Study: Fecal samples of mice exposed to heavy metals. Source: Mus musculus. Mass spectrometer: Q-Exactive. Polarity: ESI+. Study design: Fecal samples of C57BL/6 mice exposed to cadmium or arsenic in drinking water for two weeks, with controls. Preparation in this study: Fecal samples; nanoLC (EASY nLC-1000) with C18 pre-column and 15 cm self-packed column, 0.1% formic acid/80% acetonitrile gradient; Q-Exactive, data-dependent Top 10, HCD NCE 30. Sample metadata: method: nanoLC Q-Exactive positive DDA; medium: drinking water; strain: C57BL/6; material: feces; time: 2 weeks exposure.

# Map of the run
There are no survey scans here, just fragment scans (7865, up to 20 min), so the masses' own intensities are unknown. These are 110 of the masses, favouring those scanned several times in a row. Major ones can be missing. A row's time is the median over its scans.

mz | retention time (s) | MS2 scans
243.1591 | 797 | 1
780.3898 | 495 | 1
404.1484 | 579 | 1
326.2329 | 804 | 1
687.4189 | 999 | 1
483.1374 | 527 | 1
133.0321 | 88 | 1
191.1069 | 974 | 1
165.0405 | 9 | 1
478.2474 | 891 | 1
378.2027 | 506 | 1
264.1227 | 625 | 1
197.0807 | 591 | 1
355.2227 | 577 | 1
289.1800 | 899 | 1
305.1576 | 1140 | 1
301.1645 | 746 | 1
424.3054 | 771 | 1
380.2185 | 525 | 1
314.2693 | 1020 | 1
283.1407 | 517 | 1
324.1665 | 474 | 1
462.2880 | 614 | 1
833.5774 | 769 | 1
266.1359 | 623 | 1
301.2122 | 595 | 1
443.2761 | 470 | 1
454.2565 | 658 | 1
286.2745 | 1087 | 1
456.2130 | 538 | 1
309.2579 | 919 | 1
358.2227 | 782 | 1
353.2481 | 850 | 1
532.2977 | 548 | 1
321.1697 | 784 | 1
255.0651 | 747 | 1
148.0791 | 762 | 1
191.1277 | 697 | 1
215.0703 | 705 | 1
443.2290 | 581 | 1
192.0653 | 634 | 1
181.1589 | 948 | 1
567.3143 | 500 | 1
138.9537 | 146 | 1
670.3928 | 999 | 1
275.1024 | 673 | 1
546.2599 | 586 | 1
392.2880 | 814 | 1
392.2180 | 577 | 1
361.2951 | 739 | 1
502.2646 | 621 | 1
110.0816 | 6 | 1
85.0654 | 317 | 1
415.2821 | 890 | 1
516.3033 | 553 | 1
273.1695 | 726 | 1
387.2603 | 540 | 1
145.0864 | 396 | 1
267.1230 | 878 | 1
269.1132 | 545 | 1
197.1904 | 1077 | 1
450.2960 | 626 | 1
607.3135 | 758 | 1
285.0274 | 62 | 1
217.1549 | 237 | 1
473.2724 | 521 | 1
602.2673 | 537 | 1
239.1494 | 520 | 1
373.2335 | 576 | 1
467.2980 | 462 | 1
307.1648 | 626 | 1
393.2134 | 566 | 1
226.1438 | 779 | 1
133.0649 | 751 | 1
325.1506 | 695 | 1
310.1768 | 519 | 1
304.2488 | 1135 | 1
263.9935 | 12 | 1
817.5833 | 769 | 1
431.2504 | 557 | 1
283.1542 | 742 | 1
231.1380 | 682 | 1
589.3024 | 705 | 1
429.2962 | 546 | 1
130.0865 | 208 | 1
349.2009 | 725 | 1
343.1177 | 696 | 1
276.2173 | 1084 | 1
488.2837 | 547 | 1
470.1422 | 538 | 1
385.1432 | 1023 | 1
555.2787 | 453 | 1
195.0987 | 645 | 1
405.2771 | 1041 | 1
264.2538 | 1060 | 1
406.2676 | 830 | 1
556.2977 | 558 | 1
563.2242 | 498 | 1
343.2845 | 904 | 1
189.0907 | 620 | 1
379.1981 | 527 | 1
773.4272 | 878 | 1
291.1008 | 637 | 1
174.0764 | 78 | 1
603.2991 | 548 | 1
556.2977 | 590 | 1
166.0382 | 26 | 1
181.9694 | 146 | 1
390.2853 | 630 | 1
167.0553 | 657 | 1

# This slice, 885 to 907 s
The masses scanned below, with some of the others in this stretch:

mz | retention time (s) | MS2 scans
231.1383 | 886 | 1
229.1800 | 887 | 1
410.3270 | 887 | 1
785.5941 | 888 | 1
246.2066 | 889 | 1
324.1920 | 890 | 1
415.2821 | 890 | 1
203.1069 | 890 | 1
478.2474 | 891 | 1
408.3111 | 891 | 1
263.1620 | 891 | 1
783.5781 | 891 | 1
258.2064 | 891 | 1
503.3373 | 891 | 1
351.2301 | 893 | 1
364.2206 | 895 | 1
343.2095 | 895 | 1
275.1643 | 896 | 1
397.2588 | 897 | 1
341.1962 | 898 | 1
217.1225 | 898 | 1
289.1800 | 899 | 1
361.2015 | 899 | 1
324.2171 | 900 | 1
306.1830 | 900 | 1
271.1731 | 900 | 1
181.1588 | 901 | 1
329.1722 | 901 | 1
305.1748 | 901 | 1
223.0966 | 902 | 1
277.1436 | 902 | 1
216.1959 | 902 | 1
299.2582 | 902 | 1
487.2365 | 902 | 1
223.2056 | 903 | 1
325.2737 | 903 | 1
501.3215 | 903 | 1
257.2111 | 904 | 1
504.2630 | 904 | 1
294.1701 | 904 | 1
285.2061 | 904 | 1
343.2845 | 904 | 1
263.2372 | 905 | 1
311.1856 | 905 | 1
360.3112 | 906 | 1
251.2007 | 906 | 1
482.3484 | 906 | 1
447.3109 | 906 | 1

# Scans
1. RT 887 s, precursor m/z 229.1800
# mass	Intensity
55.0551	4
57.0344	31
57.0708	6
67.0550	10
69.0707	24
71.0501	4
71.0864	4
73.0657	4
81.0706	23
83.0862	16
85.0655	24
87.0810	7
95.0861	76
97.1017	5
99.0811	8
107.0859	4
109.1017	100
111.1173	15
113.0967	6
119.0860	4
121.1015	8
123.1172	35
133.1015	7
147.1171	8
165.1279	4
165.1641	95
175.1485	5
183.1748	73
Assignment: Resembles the [M+H-H2O]+ spectrum of Dodecanedioic acid (O=C(O)CCCCCCCCCCC(=O)O, m/z 213.1485); the precursor differs by +CH4. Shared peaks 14, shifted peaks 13. That gives C13H25O3+. The link is tentative.
Fragment ions: 183.1748 = C12H23O+ loss of CH2O2; 175.1485 = C13H19+ loss of 3 H2O; 165.1641 = C12H21+ loss of CH2O2 + H2O; 165.1279 = C11H17O+; 147.1171 = C11H15+; 133.1015 = C10H13+; 123.1172 = C9H15+; 121.1015 = C9H13+; 113.0967 = C7H13O+; 111.1173 = C8H15+; 109.1017 = C8H13+; 107.0859 = C8H11+; 99.0811 = C6H11O+; 97.1017 = C7H13+; 95.0861 = C7H11+; 87.0810 = C5H11O+; 85.0655 = C5H9O+; 83.0862 = C6H11+; 81.0706 = C6H9+; 73.0657 = C4H9O+; 71.0864 = C5H11+; 71.0501 = C4H7O+; 69.0707 = C5H9+; 67.0550 = C5H7+; 57.0708 = C4H9+; 57.0344 = C3H5O+; 55.0551 = C4H7+

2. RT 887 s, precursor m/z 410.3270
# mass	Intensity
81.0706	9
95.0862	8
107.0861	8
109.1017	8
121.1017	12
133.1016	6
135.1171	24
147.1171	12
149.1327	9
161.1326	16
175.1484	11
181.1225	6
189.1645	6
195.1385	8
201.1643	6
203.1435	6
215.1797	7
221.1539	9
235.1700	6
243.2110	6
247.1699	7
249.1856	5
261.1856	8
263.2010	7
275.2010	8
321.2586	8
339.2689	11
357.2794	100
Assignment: C24H44NO4+; most likely C24H40O4 as [M+NH4]+. No structure assigned.
Fragment ions: 357.2794 = C24H37O2+ loss of 2 H2O + NH3; 339.2689 = C24H35O+; 321.2586 = C24H33+; 263.2010 = C17H27O2+; 249.1856 = C16H25O2+; 235.1700 = C15H23O2+; 221.1539 = C14H21O2+; 215.1797 = C16H23+; 203.1435 = C14H19O+; 201.1643 = C15H21+; 195.1385 = C12H19O2+; 189.1645 = C14H21+; 181.1225 = C11H17O2+; 175.1484 = C13H19+; 161.1326 = C12H17+; 149.1327 = C11H17+; 147.1171 = C11H15+; 135.1171 = C10H15+; 133.1016 = C10H13+; 121.1017 = C9H13+; 109.1017 = C8H13+; 107.0861 = C8H11+; 95.0862 = C7H11+; 81.0706 = C6H9+
Candidates for C24H40O4 [M+NH4]+, with the chance of each: Hyodeoxycholic acid, CC(CCC(=O)O)C1CCC2C3CC(O)C4CC(O)CCC4(C)C3CCC12C (20%); 11beta,12beta-Dihydroxy-5beta-cholan-24-oic Acid, CC(CCC(=O)O)C1CCC2C3CCC4CCCCC4(C)C3C(O)C(O)C12C (10%); CC(CCC(=O)O)C1CCC2C3CCC4CC(O)CCC4(C)C3C(O)CC12C (9%); 1beta,3alpha-Dihydroxy-5beta-cholan-24-oic Acid, CC(CCC(=O)O)C1CCC2C3CCC4CC(O)CC(O)C4(C)C3CCC12C (8%); ChenoDeoxyCholic acid, CC(CCC(=O)O)C1CCC2C3C(O)CC4CC(O)CCC4(C)C3CCC12C (5%); none of these (48%)

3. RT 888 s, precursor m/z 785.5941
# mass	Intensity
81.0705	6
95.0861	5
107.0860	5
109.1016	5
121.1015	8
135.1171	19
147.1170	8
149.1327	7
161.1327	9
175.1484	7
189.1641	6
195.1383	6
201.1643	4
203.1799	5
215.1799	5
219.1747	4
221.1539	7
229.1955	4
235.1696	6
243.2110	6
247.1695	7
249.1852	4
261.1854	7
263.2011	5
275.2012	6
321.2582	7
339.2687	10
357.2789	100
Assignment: Elutes with scan 2, and together they fit one molecule, C24H40O4, as [M+NH4]+ there and [2M+H]+ here. So this ion is probably C48H81O8+.
Fragment ions: 357.2789 = C24H37O2+; 339.2687 = C24H35O+; 321.2582 = C24H33+; 275.2012 = C18H27O2+; 263.2011 = C17H27O2+; 261.1854 = C17H25O2+; 249.1852 = C16H25O2+; 247.1695 = C16H23O2+; 243.2110 = C18H27+; 235.1696 = C15H23O2+; 221.1539 = C14H21O2+; 219.1747 = C15H23O+; 215.1799 = C16H23+; 203.1799 = C15H23+; 201.1643 = C15H21+; 195.1383 = C12H19O2+; 189.1641 = C14H21+; 175.1484 = C13H19+; 161.1327 = C12H17+; 149.1327 = C11H17+; 147.1170 = C11H15+; 135.1171 = C10H15+; 121.1015 = C9H13+; 109.1016 = C8H13+; 107.0860 = C8H11+; 95.0861 = C7H11+; 81.0705 = C6H9+

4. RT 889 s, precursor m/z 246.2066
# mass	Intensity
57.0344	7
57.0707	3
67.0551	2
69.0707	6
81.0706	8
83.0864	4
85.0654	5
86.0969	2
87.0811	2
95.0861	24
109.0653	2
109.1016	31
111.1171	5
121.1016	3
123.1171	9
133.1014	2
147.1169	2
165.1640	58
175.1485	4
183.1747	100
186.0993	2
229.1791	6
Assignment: Ion formula C13H28NO3+; adduct and structure open.
Fragment ions: 183.1747 = C12H23O+ loss of CH5NO2; 175.1485 = C13H19+; 165.1640 = C12H21+; 123.1171 = C9H15+; 111.1171 = C8H15+; 109.1016 = C8H13+; 95.0861 = C7H11+; 85.0654 = C5H9O+; 83.0864 = C6H11+; 81.0706 = C6H9+; 69.0707 = C5H9+; 57.0344 = C3H5O+

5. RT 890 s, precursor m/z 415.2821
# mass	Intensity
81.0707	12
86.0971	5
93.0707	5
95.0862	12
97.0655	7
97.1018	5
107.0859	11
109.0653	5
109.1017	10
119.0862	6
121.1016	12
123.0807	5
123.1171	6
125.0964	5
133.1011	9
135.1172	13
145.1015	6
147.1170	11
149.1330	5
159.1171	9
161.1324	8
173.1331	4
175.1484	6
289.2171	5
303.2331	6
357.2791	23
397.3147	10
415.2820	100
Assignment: Elutes with scan 2, and the two masses fit one molecule, C24H40O4, as [M+NH4]+ there and [M+Na]+ here. From this scan alone: Low-mass fragments fit 173.1331 C13H17+, 161.1324 C12H17+, 159.1171 C12H15+, 149.1330 C11H17+, 147.1170 C11H15+, 145.1015 C11H13+, 135.1172 C10H15+, 133.1011 C10H13+, 123.1171 C9H15+, 121.1016 C9H13+, 119.0862 C9H11+, 109.1017 C8H13+, 109.0653 C7H9O+, 107.0859 C8H11+, 97.1018 C7H13+, 97.0655 C6H9O+, 95.0862 C7H11+, 93.0707 C7H9+, 86.0971 C5H12N+, 81.0707 C6H9+. Possible markers: 86.0971 (leucine or isoleucine immonium).

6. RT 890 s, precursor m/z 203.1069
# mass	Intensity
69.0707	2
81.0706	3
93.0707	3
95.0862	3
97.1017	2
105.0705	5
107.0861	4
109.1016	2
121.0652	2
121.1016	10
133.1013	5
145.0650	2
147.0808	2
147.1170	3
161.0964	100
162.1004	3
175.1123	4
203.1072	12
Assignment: Ion formula C13H15O2+; adduct and structure open.
Fragment ions: 203.1072 = C13H15O2+ precursor; 175.1123 = C12H15O+ loss of CO; 161.0964 = C11H13O+ loss of C2H2O; 133.1013 = C10H13+ loss of C3H2O2; 121.1016 = C9H13+ loss of C4H2O2; 105.0705 = C8H9+ loss of C5H6O2

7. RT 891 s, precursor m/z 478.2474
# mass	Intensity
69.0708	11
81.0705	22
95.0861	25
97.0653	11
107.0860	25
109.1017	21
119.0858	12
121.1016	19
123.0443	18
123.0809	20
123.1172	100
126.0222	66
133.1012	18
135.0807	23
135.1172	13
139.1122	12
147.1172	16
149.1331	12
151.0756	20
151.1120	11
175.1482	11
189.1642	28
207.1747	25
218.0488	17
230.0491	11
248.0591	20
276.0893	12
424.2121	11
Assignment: Tentative composition C22H40NO8S+.
Fragment ions: 248.0591 = C9H14NO5S+; 230.0491 = C9H12NO4S+; 218.0488 = C8H12NO4S+; 207.1747 = C14H23O+; 189.1642 = C14H21+; 175.1482 = C13H19+; 151.1120 = C10H15O+; 151.0756 = C9H11O2+; 149.1331 = C11H17+; 147.1172 = C11H15+; 139.1122 = C9H15O+; 135.1172 = C10H15+; 135.0807 = C9H11O+; 133.1012 = C10H13+; 126.0222 = C2H8NO3S+; 123.1172 = C9H15+; 123.0809 = C8H11O+; 123.0443 = C7H7O2+; 121.1016 = C9H13+; 119.0858 = C9H11+; 109.1017 = C8H13+; 107.0860 = C8H11+; 97.0653 = C6H9O+; 95.0861 = C7H11+; 81.0705 = C6H9+; 69.0708 = C5H9+

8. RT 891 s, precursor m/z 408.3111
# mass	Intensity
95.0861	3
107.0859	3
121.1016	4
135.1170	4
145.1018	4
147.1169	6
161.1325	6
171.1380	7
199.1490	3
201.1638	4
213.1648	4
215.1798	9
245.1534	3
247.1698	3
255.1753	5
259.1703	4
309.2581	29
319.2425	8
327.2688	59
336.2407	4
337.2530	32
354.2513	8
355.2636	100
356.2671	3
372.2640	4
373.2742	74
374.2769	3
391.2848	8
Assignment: Ion formula C24H42NO4+; adduct and structure open.
Fragment ions: 391.2848 = C24H39O4+ loss of NH3; 373.2742 = C24H37O3+ loss of H2O + NH3; 355.2636 = C24H35O2+ loss of 2 H2O + NH3; 337.2530 = C24H33O+; 327.2688 = C23H35O+; 319.2425 = C24H31+; 309.2581 = C23H33+; 215.1798 = C16H23+; 171.1380 = C10H19O2+; 161.1325 = C12H17+; 147.1169 = C11H15+; 121.1016 = C9H13+

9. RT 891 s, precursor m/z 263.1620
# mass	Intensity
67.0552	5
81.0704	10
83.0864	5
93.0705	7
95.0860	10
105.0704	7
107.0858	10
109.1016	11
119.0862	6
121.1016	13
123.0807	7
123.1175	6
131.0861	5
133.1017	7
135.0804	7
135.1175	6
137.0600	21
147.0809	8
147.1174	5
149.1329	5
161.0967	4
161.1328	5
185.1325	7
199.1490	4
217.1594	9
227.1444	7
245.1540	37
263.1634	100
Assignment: Low-mass fragments fit 149.1329 C11H17+, 135.1175 C10H15+, 123.1175 C9H15+, 121.1016 C9H13+, 109.1016 C8H13+, 107.0858 C8H11+, 95.0860 C7H11+, 93.0705 C7H9+, 83.0864 C6H11+, 81.0704 C6H9+, 67.0552 C5H7+.

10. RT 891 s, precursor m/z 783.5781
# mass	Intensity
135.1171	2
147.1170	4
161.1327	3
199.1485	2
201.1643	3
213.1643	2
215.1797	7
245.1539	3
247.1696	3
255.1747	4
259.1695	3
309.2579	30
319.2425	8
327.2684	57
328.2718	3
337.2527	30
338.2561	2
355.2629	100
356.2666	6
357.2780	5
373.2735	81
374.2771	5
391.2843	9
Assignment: Tentative composition C48H79O8+. A better scan would help confirm this.
Fragment ions: 391.2843 = C24H39O4+; 373.2735 = C24H37O3+; 355.2629 = C24H35O2+; 337.2527 = C24H33O+; 327.2684 = C23H35O+; 319.2425 = C24H31+; 309.2579 = C23H33+; 215.1797 = C16H23+
Candidates for C48H78O8 [M+H]+, with the chance of each: CC(CCC(=O)O)C1CCC2C3C(O)CC4CC(OC(=O)CCC(C)C5CCC6C7C(O)CC8CC(O)CCC8(C)C7CC(O)C56C)CCC4(C)C3CCC12C (25%); CC(CCC(=O)OC1CCC2(C)C(C1)CC(O)C1C2CC(O)C2(C)C(C(C)CCC(=O)O)CCC12)C1CCC2C3CCC4CC(O)CCC4(C)C3CC(O)C12C (4%); CC(CCC(=O)OC1CCC2(C)C(C1)CC(O)C1C2CC(O)C2(C)C(C(C)CCC(=O)O)CCC12)C1CCC2C3C(O)CC4CC(O)CCC4(C)C3CCC12C (3%); none of these (68%)

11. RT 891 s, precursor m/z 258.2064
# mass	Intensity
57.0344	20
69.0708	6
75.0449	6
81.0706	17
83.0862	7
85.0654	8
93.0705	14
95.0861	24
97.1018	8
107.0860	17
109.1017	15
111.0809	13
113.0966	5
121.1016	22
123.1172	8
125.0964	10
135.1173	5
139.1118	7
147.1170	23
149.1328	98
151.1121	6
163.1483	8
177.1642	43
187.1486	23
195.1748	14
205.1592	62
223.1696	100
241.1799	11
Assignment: C14H28NO3+; most likely C14H24O3 as [M+NH4]+. No structure assigned.
Fragment ions: 241.1799 = C14H25O3+ loss of NH3; 223.1696 = C14H23O2+ loss of H2O + NH3; 205.1592 = C14H21O+ loss of 2 H2O + NH3; 195.1748 = C13H23O+ loss of CH5NO2; 187.1486 = C14H19+; 177.1642 = C13H21+; 163.1483 = C12H19+; 149.1328 = C11H17+; 147.1170 = C11H15+; 139.1118 = C9H15O+; 135.1173 = C10H15+; 125.0964 = C8H13O+; 123.1172 = C9H15+; 121.1016 = C9H13+; 113.0966 = C7H13O+; 111.0809 = C7H11O+; 109.1017 = C8H13+; 107.0860 = C8H11+; 97.1018 = C7H13+; 95.0861 = C7H11+; 93.0705 = C7H9+; 85.0654 = C5H9O+; 83.0862 = C6H11+; 81.0706 = C6H9+; 75.0449 = C3H7O2+; 69.0708 = C5H9+; 57.0344 = C3H5O+

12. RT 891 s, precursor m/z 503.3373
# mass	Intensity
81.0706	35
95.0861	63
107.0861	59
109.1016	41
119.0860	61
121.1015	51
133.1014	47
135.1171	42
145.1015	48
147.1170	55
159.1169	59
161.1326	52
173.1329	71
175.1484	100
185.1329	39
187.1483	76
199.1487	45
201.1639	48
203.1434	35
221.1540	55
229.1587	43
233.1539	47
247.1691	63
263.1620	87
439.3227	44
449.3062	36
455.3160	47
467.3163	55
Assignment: Ion formula C30H47O6+; adduct and structure open.
Fragment ions: 467.3163 = C30H43O4+ loss of 2 H2O; 455.3160 = C29H43O4+ loss of CH4O2; 449.3062 = C30H41O3+ loss of 3 H2O; 439.3227 = C29H43O3+ loss of CH2O2 + H2O; 247.1691 = C16H23O2+; 233.1539 = C15H21O2+; 229.1587 = C16H21O+; 221.1540 = C14H21O2+; 203.1434 = C14H19O+; 201.1639 = C15H21+; 199.1487 = C15H19+; 187.1483 = C14H19+; 185.1329 = C14H17+; 175.1484 = C13H19+; 173.1329 = C13H17+; 161.1326 = C12H17+; 159.1169 = C12H15+; 147.1170 = C11H15+; 145.1015 = C11H13+; 135.1171 = C10H15+; 133.1014 = C10H13+; 121.1015 = C9H13+; 119.0860 = C9H11+; 109.1016 = C8H13+; 107.0861 = C8H11+; 95.0861 = C7H11+; 81.0706 = C6H9+

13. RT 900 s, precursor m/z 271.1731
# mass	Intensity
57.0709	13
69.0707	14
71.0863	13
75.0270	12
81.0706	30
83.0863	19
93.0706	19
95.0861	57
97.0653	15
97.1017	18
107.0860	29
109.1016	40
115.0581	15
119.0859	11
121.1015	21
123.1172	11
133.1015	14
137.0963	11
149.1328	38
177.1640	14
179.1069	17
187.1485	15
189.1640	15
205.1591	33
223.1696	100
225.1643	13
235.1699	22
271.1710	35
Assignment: Tentative composition C15H27O2S+.
Fragment ions: 271.1710 = C15H27O2S+ precursor; 235.1699 = C15H23O2+; 223.1696 = C14H23O2+ loss of CH4S; 205.1591 = C14H21O+; 189.1640 = C14H21+; 187.1485 = C14H19+; 179.1069 = C11H15O2+; 177.1640 = C13H21+ loss of C2H6O2S; 149.1328 = C11H17+; 137.0963 = C9H13O+; 133.1015 = C10H13+; 123.1172 = C9H15+; 121.1015 = C9H13+; 119.0859 = C9H11+; 115.0581 = C6H11S+; 109.1016 = C8H13+; 107.0860 = C8H11+; 97.1017 = C7H13+; 97.0653 = C6H9O+; 95.0861 = C7H11+; 93.0706 = C7H9+; 83.0863 = C6H11+; 81.0706 = C6H9+; 75.0270 = C3H7S+; 71.0863 = C5H11+; 69.0707 = C5H9+; 57.0709 = C4H9+

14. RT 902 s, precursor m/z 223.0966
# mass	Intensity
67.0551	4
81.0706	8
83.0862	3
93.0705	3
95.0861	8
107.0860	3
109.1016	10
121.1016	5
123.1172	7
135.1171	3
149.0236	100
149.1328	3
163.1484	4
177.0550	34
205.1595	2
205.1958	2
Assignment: Diethyl phthalate, CCOC(=O)c1ccccc1C(=O)OCC or a close isomer (C12H14O4, [M+H]+).
Fragment ions: 177.0550 = C10H9O3+ loss of C2H6O; 149.0236 = C8H5O3+ loss of C4H10O; 123.1172 = C9H15+ loss of C3O4; 121.1016 = C9H13+; 109.1016 = C8H13+; 95.0861 = C7H11+; 81.0706 = C6H9+; 67.0551 = C5H7+
Candidates for C12H14O4 [M+H]+, with the chance of each: Diethyl phthalate, CCOC(=O)c1ccccc1C(=O)OCC (41%); none of these (59%)

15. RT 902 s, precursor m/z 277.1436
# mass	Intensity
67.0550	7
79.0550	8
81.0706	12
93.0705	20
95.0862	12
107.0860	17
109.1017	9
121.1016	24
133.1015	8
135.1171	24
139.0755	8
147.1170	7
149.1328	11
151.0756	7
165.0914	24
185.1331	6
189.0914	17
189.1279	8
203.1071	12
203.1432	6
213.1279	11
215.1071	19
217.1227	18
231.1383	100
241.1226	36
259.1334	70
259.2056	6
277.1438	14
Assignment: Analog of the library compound (CC(C(=O)O)=C1CCC2(C)CCC(=O)C(C)C2C1=O); mass difference +12.0000, +C. (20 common, 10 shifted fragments) So [M+H]+ of C16H20O4. The formula is firmer than the structure.
Fragment ions: 277.1438 = C16H21O4+ precursor; 259.1334 = C16H19O3+ loss of H2O; 241.1226 = C16H17O2+ loss of 2 H2O; 231.1383 = C15H19O2+ loss of CH2O2; 217.1227 = C14H17O2+ loss of C2H4O2; 213.1279 = C15H17O+ loss of CH2O2 + H2O; 203.1432 = C14H19O+ loss of C2H2O3; 203.1071 = C13H15O2+ loss of C3H6O2; 189.1279 = C13H17O+ loss of C3H4O3; 189.0914 = C12H13O2+ loss of C4H8O2; 185.1331 = C14H17+ loss of C2H4O4; 151.0756 = C9H11O2+; 149.1328 = C11H17+; 147.1170 = C11H15+; 135.1171 = C10H15+; 133.1015 = C10H13+; 121.1016 = C9H13+; 107.0860 = C8H11+; 95.0862 = C7H11+; 93.0705 = C7H9+; 81.0706 = C6H9+

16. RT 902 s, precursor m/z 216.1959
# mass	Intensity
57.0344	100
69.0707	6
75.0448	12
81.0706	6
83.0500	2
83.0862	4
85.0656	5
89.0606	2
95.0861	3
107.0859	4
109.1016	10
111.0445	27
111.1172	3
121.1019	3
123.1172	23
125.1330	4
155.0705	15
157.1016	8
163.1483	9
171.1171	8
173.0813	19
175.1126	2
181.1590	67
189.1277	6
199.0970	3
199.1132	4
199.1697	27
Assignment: C12H26NO2+; most likely C12H22O2 as [M+NH4]+. No structure assigned.
Fragment ions: 199.1697 = C12H23O2+ loss of NH3; 181.1590 = C12H21O+ loss of H2O + NH3; 163.1483 = C12H19+ loss of 2 H2O + NH3; 125.1330 = C9H17+ loss of C3H9NO2; 123.1172 = C9H15+; 109.1016 = C8H13+; 85.0656 = C5H9O+; 81.0706 = C6H9+; 75.0448 = C3H7O2+; 69.0707 = C5H9+; 57.0344 = C3H5O+

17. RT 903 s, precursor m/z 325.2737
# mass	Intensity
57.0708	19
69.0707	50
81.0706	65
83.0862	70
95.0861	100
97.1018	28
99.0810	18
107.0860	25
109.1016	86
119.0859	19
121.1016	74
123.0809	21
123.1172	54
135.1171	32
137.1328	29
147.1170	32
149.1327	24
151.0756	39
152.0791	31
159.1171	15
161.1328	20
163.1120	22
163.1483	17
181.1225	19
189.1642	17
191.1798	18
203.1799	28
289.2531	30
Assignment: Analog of FA 18:2; mass difference +44.0262, +C2H4O. 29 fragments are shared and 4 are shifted. Formula C20H36O3, [M+H]+. Treat the relationship as a lead only.
Fragment ions: 289.2531 = C20H33O+ loss of 2 H2O; 181.1225 = C11H17O2+; 163.1483 = C12H19+; 163.1120 = C11H15O+; 161.1328 = C12H17+; 149.1327 = C11H17+; 147.1170 = C11H15+; 137.1328 = C10H17+; 135.1171 = C10H15+; 123.1172 = C9H15+; 123.0809 = C8H11O+; 121.1016 = C9H13+; 119.0859 = C9H11+; 109.1016 = C8H13+; 107.0860 = C8H11+; 99.0810 = C6H11O+; 97.1018 = C7H13+; 95.0861 = C7H11+; 83.0862 = C6H11+; 81.0706 = C6H9+; 69.0707 = C5H9+; 57.0708 = C4H9+

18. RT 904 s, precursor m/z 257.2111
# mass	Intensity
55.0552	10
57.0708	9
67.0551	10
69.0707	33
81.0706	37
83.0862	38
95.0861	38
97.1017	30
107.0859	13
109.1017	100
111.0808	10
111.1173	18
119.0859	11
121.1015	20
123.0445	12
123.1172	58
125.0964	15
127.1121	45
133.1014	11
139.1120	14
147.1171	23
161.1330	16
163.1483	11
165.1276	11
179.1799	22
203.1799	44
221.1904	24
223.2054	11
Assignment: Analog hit: 16-hydroxypalmitic acid | O=C(O)CCCCCCCCCCCCCCCO | [M+H]+ | delta -16.0313 | -CH4. 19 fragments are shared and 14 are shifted. Formula C15H28O3, [M+H]+. The formula is firmer than the structure.
Fragment ions: 221.1904 = C15H25O+ loss of 2 H2O; 203.1799 = C15H23+ loss of 3 H2O; 179.1799 = C13H23+ loss of C2H6O3; 163.1483 = C12H19+; 161.1330 = C12H17+; 139.1120 = C9H15O+; 133.1014 = C10H13+; 125.0964 = C8H13O+; 123.1172 = C9H15+; 121.1015 = C9H13+; 119.0859 = C9H11+; 111.1173 = C8H15+; 111.0808 = C7H11O+; 109.1017 = C8H13+; 107.0859 = C8H11+; 97.1017 = C7H13+; 95.0861 = C7H11+; 83.0862 = C6H11+; 81.0706 = C6H9+; 69.0707 = C5H9+; 67.0551 = C5H7+; 57.0708 = C4H9+; 55.0552 = C4H7+

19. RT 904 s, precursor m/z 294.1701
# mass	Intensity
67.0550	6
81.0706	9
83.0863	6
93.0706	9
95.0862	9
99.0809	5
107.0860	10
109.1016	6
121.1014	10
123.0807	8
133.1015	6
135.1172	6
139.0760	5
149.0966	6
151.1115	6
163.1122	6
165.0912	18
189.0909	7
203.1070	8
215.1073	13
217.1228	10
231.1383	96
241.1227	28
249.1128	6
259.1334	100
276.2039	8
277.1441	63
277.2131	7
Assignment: Appears at about the same time as scan 15, and together they fit one molecule, C16H20O4, as [M+H]+ there and [M+NH4]+ here. So this ion is probably C16H24NO4+.
Fragment ions: 277.1441 = C16H21O4+ loss of NH3; 259.1334 = C16H19O3+ loss of H2O + NH3; 249.1128 = C14H17O4+ loss of C2H7N; 241.1227 = C16H17O2+ loss of 2 H2O + NH3; 231.1383 = C15H19O2+ loss of CH5NO2; 217.1228 = C14H17O2+ loss of C2H7NO2; 215.1073 = C14H15O2+; 203.1070 = C13H15O2+ loss of C3H9NO2; 189.0909 = C12H13O2+; 165.0912 = C10H13O2+; 163.1122 = C11H15O+; 151.1115 = C10H15O+; 149.0966 = C10H13O+; 139.0760 = C8H11O2+; 135.1172 = C10H15+; 133.1015 = C10H13+; 123.0807 = C8H11O+; 121.1014 = C9H13+; 109.1016 = C8H13+; 107.0860 = C8H11+; 99.0809 = C6H11O+; 95.0862 = C7H11+; 93.0706 = C7H9+; 83.0863 = C6H11+; 81.0706 = C6H9+; 67.0550 = C5H7+
Candidates for C16H20O4 [M+NH4]+, with the chance of each: CC1=C(C)C(=O)C(CCC2(C)CCC(=O)O2)=C(C)C1=O (26%); none of these (74%)

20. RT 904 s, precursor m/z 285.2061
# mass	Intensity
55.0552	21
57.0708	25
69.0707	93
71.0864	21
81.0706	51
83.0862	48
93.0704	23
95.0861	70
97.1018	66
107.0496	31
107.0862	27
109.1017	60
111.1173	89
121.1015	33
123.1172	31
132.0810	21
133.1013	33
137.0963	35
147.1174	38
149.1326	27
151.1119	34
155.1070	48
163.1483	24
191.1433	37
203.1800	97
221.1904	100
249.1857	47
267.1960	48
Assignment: Level 3: related to the [M+H]+ ion of Dodecanedioic acid, O=C(O)CCCCCCCCCCC(=O)O, with +C4H6 (+54.0470 Da). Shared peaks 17, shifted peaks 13. That gives C16H28O4 ([M+H]+). The scaffold is a hypothesis.
Fragment ions: 267.1960 = C16H27O3+ loss of H2O; 249.1857 = C16H25O2+ loss of 2 H2O; 221.1904 = C15H25O+ loss of CH2O2 + H2O; 203.1800 = C15H23+; 163.1483 = C12H19+; 155.1070 = C9H15O2+; 151.1119 = C10H15O+; 149.1326 = C11H17+; 147.1174 = C11H15+; 137.0963 = C9H13O+; 133.1013 = C10H13+; 123.1172 = C9H15+; 121.1015 = C9H13+; 111.1173 = C8H15+; 109.1017 = C8H13+; 107.0862 = C8H11+; 97.1018 = C7H13+; 95.0861 = C7H11+; 93.0704 = C7H9+; 83.0862 = C6H11+; 81.0706 = C6H9+; 71.0864 = C5H11+; 69.0707 = C5H9+; 57.0708 = C4H9+; 55.0552 = C4H7+

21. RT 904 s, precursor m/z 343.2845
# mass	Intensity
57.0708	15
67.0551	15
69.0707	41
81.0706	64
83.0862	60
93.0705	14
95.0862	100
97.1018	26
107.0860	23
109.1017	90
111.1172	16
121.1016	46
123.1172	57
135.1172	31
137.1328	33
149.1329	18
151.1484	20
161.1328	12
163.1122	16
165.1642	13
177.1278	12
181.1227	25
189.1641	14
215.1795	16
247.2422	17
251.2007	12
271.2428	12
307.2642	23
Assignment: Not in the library, but it fragments like 11-deoxy Prostaglandin F1-beta (CCCCCC(O)C=CC1CCC(O)C1CCCCCCC(=O)O) offset by +2.0157 = +H2. 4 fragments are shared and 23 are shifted. So [M+H]+ of C20H38O4. The formula is firmer than the structure.
Fragment ions: 307.2642 = C20H35O2+ loss of 2 H2O; 271.2428 = C20H31+; 165.1642 = C12H21+; 161.1328 = C12H17+; 151.1484 = C11H19+; 149.1329 = C11H17+; 137.1328 = C10H17+; 135.1172 = C10H15+; 123.1172 = C9H15+; 121.1016 = C9H13+; 111.1172 = C8H15+; 109.1017 = C8H13+; 107.0860 = C8H11+; 97.1018 = C7H13+; 95.0862 = C7H11+; 93.0705 = C7H9+; 83.0862 = C6H11+; 81.0706 = C6H9+; 69.0707 = C5H9+; 67.0551 = C5H7+

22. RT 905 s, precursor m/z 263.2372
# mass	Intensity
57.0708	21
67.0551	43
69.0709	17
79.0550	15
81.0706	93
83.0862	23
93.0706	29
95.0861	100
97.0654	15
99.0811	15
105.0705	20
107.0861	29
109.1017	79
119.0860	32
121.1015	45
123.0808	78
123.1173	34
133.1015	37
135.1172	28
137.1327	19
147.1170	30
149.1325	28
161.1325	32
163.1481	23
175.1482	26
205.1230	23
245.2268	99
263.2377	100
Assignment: Ion formula C18H31O+; adduct and structure open.
Fragment ions: 263.2377 = C18H31O+ precursor; 245.2268 = C18H29+ loss of H2O; 175.1482 = C13H19+ loss of C5H12O; 163.1481 = C12H19+; 161.1325 = C12H17+; 149.1325 = C11H17+; 147.1170 = C11H15+; 137.1327 = C10H17+; 135.1172 = C10H15+; 133.1015 = C10H13+; 123.1173 = C9H15+; 123.0808 = C8H11O+; 121.1015 = C9H13+; 119.0860 = C9H11+; 109.1017 = C8H13+; 107.0861 = C8H11+; 105.0705 = C8H9+; 99.0811 = C6H11O+; 97.0654 = C6H9O+; 95.0861 = C7H11+; 93.0706 = C7H9+; 83.0862 = C6H11+; 81.0706 = C6H9+; 79.0550 = C6H7+; 69.0709 = C5H9+; 67.0551 = C5H7+; 57.0708 = C4H9+

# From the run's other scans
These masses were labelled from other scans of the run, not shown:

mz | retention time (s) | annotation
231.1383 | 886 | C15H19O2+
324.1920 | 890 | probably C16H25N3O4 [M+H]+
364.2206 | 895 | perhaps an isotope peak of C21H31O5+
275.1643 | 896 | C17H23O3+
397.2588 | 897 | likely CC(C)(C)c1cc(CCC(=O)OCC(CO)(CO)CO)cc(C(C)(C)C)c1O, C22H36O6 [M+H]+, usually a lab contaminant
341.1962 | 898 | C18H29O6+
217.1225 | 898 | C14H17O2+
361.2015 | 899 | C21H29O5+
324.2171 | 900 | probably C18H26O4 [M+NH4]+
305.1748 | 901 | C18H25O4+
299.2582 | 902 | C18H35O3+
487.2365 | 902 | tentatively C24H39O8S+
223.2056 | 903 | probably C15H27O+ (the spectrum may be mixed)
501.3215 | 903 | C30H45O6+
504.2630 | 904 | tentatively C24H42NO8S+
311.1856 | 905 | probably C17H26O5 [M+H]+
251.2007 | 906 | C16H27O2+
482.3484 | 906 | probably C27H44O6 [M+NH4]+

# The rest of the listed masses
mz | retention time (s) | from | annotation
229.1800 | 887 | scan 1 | C13H25O3+
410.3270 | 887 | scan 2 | probably C24H40O4 [M+NH4]+
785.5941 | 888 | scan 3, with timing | probably [2M+H]+ of the molecule that gives 410.3270 (C24H40O4)
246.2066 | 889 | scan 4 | C13H28NO3+
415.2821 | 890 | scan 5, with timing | probably [M+Na]+ of the molecule that gives 410.3270 (C24H40O4)
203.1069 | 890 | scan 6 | C13H15O2+
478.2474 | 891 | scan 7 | tentatively C22H40NO8S+
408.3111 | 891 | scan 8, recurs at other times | C24H42NO4+ (perhaps background, or a peak's tail)
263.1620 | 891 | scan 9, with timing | probably [M+Na]+ of the molecule that gives 258.2064 (C14H24O3)
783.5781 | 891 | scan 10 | tentatively C48H79O8+
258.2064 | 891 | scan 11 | probably C14H24O3 [M+NH4]+
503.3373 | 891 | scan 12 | C30H47O6+
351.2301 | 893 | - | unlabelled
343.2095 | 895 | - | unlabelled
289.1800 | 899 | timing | probably [M+H-H2O]+ of the molecule that gives 324.2171 (C18H26O4)
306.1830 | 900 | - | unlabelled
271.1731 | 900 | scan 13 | tentatively C15H27O2S+
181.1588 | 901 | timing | probably [M+H-H2O]+ of the molecule that gives 216.1959 (C12H22O2)
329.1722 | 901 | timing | probably [M+Na]+ of the molecule that gives 324.2171 (C18H26O4)
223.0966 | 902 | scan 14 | Diethyl phthalate or an isomer, C12H14O4 [M+H]+, usually a lab contaminant
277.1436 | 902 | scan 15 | probably C16H20O4 [M+H]+
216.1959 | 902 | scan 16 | probably C12H22O2 [M+NH4]+
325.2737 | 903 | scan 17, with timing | probably [M+H-H2O]+ of the molecule that gives 343.2845 (C20H38O4)
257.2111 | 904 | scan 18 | probably C15H28O3 [M+H]+
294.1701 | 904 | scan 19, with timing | probably [M+NH4]+ of the molecule that gives 277.1436 (C16H20O4)
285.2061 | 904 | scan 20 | probably C16H28O4 [M+H]+
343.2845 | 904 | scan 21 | probably C20H38O4 [M+H]+
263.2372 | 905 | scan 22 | C18H31O+
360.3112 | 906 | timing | probably [M+NH4]+ of the molecule that gives 343.2845 (C20H38O4)
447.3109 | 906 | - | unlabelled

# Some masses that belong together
- At 887 s, 3 masses probably come from one molecule, C24H40O4: 410.3270 [M+NH4]+, 415.2821 [M+Na]+ and 785.5941 [2M+H]+.
- At 891 s, 2 masses probably come from one molecule, C14H24O3: 258.2064 [M+NH4]+ and 263.1620 [M+Na]+.
- At 900 s, 3 masses probably come from one molecule, C18H26O4: 324.2171 [M+NH4]+, 329.1722 [M+Na]+ and 289.1800 [M+H-H2O]+.
- At 902 s, 2 masses probably come from one molecule, C16H20O4: 277.1436 [M+H]+ and 294.1701 [M+NH4]+.
- At 902 s, 2 masses probably come from one molecule, C12H22O2: 216.1959 [M+NH4]+ and 181.1588 [M+H-H2O]+.
- At 904 s, 3 masses probably come from one molecule, C20H38O4: 343.2845 [M+H]+, 360.3112 [M+NH4]+ and 325.2737 [M+H-H2O]+.